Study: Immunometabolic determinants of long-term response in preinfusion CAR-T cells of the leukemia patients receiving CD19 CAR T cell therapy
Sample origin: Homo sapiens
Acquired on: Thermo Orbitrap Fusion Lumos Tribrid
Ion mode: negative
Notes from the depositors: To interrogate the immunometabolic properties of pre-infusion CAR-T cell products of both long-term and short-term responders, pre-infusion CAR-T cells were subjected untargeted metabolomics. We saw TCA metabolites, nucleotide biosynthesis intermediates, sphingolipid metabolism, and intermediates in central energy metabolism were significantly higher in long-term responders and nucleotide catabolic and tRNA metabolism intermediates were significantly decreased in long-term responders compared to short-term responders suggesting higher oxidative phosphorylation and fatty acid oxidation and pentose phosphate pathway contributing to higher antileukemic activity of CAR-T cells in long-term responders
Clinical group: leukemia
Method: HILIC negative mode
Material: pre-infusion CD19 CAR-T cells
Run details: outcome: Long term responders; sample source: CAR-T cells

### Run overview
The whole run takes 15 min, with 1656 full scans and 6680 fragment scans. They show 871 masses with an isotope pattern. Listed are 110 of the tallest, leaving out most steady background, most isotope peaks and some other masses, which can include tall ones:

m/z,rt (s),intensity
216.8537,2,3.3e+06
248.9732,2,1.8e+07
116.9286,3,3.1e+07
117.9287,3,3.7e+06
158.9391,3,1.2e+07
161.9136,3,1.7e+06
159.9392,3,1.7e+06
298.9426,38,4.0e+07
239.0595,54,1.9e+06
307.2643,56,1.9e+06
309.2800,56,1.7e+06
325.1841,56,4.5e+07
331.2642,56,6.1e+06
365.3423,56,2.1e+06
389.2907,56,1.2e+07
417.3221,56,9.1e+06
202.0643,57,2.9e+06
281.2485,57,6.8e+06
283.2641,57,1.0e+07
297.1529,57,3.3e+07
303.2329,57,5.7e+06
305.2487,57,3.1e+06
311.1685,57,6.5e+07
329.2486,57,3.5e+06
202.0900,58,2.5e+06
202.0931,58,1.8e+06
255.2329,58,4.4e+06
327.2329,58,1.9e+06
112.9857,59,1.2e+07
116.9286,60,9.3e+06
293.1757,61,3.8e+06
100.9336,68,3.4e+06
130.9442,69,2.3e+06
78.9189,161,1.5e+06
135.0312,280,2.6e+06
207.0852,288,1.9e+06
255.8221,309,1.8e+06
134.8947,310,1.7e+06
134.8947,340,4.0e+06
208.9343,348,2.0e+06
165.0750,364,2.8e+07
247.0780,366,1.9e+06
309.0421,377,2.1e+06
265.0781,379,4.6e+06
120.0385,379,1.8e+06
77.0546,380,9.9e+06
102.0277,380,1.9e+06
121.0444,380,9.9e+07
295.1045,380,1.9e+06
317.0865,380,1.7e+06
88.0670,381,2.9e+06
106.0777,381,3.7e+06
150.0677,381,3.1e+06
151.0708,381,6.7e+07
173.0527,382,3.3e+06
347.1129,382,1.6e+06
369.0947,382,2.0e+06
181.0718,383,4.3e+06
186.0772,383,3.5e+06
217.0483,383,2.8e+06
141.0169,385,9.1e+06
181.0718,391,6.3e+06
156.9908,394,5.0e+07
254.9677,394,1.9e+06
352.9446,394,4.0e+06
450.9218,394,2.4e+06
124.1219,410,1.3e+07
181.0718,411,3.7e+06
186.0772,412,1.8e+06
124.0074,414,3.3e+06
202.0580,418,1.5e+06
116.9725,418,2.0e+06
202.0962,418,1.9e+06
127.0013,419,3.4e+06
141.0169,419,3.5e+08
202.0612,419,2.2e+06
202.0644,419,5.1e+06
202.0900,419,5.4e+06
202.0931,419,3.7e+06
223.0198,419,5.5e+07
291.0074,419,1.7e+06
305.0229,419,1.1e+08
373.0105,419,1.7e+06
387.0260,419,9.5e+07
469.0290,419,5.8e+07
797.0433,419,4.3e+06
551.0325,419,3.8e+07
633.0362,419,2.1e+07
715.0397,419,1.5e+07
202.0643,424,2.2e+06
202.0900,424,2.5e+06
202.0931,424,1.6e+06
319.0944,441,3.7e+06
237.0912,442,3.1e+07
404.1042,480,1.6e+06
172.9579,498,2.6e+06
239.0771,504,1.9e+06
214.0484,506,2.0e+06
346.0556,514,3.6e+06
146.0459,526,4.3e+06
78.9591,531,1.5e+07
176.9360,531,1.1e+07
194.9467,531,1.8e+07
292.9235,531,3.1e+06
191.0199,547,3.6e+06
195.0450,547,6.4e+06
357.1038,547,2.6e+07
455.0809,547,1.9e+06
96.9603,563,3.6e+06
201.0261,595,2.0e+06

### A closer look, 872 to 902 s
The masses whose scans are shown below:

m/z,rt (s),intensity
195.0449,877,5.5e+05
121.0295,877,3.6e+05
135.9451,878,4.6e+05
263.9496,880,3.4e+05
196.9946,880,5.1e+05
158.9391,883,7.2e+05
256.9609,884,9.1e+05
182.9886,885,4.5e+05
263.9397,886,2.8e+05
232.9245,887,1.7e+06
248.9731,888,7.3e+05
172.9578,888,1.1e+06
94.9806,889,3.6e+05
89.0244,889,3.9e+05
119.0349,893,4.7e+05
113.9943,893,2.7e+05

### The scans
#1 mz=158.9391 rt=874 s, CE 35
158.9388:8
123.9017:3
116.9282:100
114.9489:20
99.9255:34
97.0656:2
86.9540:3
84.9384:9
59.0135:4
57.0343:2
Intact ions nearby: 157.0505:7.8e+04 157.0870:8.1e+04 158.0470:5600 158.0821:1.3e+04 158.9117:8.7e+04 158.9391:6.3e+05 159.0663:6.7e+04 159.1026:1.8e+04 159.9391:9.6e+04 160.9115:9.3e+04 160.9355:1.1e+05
Reads as inorganic or metal-containing ion. Estimated probability 0.80.

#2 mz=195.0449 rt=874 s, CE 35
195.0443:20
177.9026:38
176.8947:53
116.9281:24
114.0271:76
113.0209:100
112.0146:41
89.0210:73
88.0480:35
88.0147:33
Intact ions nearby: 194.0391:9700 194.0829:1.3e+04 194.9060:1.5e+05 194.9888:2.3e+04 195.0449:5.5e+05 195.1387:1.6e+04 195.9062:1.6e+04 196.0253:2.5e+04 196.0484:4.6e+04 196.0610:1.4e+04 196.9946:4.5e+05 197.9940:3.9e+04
Ion formula probably C5H11N2O4S-. The call may need more than this one scan. Much of the strong signal is not assigned to this ion.

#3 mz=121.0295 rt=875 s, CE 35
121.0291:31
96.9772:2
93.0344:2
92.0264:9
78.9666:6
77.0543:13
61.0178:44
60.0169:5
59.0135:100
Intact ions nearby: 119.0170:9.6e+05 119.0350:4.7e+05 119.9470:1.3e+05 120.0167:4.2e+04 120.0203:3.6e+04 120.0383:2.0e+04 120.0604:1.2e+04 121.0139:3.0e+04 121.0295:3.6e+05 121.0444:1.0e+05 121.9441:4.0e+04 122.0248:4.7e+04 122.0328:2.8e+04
Ion C7H5O2-, likely [M-H]- of C7H6O2; structure open.

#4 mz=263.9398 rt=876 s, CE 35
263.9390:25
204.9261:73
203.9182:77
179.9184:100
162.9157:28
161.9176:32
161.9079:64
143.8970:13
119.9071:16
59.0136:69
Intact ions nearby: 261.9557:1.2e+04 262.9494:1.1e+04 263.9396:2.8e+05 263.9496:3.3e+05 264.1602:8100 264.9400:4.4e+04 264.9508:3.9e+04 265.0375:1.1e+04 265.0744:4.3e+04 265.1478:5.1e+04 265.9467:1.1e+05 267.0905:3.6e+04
Reads as inorganic or metal-containing ion. Estimated probability 0.80. The spectrum may be mixed.

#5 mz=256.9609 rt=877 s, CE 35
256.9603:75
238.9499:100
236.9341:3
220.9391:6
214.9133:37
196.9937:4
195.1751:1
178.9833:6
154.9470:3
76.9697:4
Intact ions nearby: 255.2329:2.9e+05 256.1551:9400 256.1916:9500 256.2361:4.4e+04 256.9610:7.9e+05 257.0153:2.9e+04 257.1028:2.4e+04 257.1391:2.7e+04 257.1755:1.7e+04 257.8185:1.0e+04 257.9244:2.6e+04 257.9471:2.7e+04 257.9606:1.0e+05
Reads as inorganic or metal-containing ion. Estimated probability 0.80.

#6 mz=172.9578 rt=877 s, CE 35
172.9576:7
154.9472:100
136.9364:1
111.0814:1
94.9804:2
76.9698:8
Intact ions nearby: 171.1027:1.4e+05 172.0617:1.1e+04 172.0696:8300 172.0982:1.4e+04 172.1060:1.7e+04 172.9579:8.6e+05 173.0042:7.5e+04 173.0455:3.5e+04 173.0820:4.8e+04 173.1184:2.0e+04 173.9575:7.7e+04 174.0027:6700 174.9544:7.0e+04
Reads as inorganic or metal-containing ion. This scan alone may not settle the call. Estimated probability 0.78.

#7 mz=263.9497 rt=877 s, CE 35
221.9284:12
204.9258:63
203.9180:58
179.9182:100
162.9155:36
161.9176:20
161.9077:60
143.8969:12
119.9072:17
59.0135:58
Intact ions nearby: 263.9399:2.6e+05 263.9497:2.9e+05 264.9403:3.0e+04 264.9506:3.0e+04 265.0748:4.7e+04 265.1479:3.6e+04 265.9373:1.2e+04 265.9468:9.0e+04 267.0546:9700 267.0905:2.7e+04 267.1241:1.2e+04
Reads as inorganic or metal-containing ion. Estimated probability 0.80.

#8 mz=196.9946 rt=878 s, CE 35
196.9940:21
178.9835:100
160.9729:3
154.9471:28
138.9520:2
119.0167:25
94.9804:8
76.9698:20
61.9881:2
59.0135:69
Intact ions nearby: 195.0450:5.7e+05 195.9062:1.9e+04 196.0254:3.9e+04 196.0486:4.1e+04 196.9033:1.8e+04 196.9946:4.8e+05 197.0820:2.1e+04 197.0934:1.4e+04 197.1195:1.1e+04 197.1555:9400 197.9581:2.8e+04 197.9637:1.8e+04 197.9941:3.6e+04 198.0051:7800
Mass differences fit H2O to 178.9835, C3H6 to 154.9471. Candidate ion formulas, none certain: C5H9O4S2-, score 0.81. Top candidate: [M-H]- of C5H10O4S2. Under C5H9O4S2-: fragments: 178.9835 C5H7O3S2-, 154.9471 C2H3O4S2-, 119.0167 C4H7O2S-, 94.9804 CH3O3S-, 76.9698 CHO2S-, 59.0135 C2H3O2-.

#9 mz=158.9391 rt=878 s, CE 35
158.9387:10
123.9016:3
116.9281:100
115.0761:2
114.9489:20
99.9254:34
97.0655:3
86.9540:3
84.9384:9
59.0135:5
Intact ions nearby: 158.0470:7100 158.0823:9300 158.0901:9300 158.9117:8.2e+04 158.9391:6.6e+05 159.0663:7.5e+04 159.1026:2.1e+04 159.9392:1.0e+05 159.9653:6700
Reads as inorganic or metal-containing ion. Estimated probability 0.80.

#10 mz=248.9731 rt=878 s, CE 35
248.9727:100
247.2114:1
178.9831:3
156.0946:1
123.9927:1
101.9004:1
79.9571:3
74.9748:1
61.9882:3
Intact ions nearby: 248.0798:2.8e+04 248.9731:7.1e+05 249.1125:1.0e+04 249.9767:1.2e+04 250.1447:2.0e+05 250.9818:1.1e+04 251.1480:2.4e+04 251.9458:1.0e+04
Reads as inorganic or metal-containing ion. This scan alone may not settle the call. Estimated probability 0.78.

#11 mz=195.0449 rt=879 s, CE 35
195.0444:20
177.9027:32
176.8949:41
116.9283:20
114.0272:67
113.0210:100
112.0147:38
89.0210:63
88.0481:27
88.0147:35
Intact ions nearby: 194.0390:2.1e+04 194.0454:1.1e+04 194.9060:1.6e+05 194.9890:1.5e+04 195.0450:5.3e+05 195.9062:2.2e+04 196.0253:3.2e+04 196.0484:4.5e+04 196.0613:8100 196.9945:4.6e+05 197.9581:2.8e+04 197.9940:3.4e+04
Ion formula probably C5H11N2O4S-. The call may need more than this one scan. Much of the strong signal is not assigned to this ion.

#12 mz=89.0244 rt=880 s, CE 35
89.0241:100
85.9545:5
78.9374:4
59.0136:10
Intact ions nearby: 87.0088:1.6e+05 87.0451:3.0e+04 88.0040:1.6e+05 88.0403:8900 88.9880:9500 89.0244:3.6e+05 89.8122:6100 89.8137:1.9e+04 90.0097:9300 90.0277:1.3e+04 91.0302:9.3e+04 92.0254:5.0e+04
Ion C3H5O3-, likely [M-H]- of C3H6O3; structure open. Estimated probability 0.85.
Candidates for C3H6O3 [M-H]-, with the chance of each: 3-hydroxypropionic acid, O=C(O)CCO, p=36% | 3-(hydroxymethyl)oxiran-2-ol, OCC1OC1O, p=10% | Methoxyacetic acid, COCC(=O)O, p=8% | not listed, p=46%
Peaks: 89.0241: C3H5O3- (precursor) | 59.0136: C2H3O2- (CH2O lost)

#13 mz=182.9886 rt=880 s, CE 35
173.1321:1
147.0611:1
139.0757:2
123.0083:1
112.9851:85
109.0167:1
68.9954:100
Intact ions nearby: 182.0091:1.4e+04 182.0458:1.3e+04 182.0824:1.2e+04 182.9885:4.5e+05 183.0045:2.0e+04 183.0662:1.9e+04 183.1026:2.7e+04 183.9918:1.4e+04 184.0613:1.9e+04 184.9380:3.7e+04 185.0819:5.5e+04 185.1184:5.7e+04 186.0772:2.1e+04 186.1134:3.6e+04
Ion formula C3HF6O2-; adduct and structure open. This scan alone may not settle the call. Estimated probability 0.98.
Peaks: 112.9851: C2F3O2- (CHF3 lost) | 68.9954: CF3- (C2HF3O2 lost)

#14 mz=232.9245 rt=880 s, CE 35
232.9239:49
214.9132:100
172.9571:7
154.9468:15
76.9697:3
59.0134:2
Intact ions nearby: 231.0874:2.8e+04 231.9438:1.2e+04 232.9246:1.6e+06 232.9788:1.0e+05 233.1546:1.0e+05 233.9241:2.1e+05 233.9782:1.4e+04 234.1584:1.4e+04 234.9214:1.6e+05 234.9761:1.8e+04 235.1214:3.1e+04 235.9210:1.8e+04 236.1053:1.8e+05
Reads as inorganic or metal-containing ion. Estimated probability 0.80.

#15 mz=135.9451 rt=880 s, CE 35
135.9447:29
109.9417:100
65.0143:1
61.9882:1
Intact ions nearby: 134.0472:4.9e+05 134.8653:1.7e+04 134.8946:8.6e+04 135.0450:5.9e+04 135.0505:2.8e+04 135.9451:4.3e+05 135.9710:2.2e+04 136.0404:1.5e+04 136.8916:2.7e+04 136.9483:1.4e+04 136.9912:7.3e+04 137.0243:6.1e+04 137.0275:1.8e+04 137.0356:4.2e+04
Reads as inorganic or metal-containing ion. Estimated probability 0.80.

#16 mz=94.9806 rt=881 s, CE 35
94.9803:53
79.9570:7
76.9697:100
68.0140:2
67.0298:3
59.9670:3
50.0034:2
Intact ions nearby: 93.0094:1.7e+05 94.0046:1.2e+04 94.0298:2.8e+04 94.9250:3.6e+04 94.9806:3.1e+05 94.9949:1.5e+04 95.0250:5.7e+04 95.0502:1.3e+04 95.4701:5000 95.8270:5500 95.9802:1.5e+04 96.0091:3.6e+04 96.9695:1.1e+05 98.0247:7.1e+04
Reads as inorganic or metal-containing ion. Estimated probability 0.80.

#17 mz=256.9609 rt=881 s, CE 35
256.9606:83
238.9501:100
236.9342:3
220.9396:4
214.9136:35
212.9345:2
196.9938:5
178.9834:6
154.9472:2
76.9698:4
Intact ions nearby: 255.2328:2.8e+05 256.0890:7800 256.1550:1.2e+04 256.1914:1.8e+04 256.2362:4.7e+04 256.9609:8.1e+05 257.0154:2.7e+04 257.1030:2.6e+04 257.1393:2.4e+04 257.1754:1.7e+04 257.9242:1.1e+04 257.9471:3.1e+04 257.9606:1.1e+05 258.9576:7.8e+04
Reads as inorganic or metal-containing ion. Estimated probability 0.80.

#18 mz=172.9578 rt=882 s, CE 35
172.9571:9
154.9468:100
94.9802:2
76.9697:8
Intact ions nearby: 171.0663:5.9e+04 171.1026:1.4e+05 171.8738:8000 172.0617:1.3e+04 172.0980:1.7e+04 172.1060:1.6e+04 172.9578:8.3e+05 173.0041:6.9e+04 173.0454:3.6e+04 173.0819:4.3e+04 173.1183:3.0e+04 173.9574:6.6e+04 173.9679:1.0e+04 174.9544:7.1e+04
Reads as inorganic or metal-containing ion. Estimated probability 0.80.

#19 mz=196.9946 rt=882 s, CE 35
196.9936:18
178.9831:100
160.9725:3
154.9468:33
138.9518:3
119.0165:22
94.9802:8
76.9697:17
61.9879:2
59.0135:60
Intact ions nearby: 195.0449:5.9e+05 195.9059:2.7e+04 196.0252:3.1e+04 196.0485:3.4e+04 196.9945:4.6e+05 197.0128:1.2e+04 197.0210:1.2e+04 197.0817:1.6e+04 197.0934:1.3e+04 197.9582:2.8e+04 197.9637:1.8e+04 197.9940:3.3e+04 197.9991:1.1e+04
Mass differences fit H2O to 178.9831, C3H6 to 154.9468. By mass alone: 59.0135 C2H3O2-.

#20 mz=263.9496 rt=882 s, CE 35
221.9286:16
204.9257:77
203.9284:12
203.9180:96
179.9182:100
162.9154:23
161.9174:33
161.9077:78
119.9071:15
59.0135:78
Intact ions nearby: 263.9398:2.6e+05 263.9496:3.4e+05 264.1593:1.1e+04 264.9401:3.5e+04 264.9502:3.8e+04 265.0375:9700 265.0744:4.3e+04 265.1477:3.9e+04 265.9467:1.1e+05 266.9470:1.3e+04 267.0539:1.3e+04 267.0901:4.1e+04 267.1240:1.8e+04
Reads as inorganic or metal-containing ion. Estimated probability 0.80.

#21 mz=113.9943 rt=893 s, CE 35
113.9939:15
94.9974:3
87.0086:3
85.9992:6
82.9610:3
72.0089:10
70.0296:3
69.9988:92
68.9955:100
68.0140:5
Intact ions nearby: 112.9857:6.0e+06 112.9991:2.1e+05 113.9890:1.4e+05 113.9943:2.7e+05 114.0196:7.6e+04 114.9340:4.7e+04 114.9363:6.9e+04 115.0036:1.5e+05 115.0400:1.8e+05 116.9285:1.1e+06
No confident match or formula. The spectrum may be mixed.

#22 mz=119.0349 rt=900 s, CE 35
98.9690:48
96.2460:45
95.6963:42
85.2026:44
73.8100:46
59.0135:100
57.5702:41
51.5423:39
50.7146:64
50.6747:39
Ion formula C4H7O4-; adduct and structure open. Much of the strong signal is not assigned to this ion.

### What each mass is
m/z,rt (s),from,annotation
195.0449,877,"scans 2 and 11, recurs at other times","tentatively C5H11N2O4S- (the spectrum may be mixed) (perhaps background, or a peak's tail)"
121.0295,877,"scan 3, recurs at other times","probably C7H6O2 [M-H]- (perhaps background, or a peak's tail)"
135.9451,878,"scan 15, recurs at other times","probably an inorganic or metal-containing ion (perhaps background, or a peak's tail)"
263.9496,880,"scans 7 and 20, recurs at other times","probably an inorganic or metal-containing ion (perhaps background, or a peak's tail)"
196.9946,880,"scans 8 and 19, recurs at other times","not assigned (perhaps background, or a peak's tail)"
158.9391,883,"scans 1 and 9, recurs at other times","probably an inorganic or metal-containing ion (perhaps background, or a peak's tail)"
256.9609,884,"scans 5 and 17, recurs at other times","probably an inorganic or metal-containing ion (perhaps background, or a peak's tail)"
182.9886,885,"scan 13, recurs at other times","probably C3HF6O2- (perhaps background, or a peak's tail)"
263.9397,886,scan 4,probably an inorganic or metal-containing ion
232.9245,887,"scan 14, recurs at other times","probably an inorganic or metal-containing ion (perhaps background, or a peak's tail)"
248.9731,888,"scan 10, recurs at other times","probably an inorganic or metal-containing ion (perhaps background, or a peak's tail)"
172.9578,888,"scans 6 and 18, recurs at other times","probably an inorganic or metal-containing ion (perhaps background, or a peak's tail)"
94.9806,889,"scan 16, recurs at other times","probably an inorganic or metal-containing ion (perhaps background, or a peak's tail)"
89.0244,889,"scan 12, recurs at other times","probably C3H6O3 [M-H]- (perhaps background, or a peak's tail)"
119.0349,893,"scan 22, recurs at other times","probably C4H7O4- (the spectrum may be mixed) (perhaps background, or a peak's tail)"
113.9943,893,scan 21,not assigned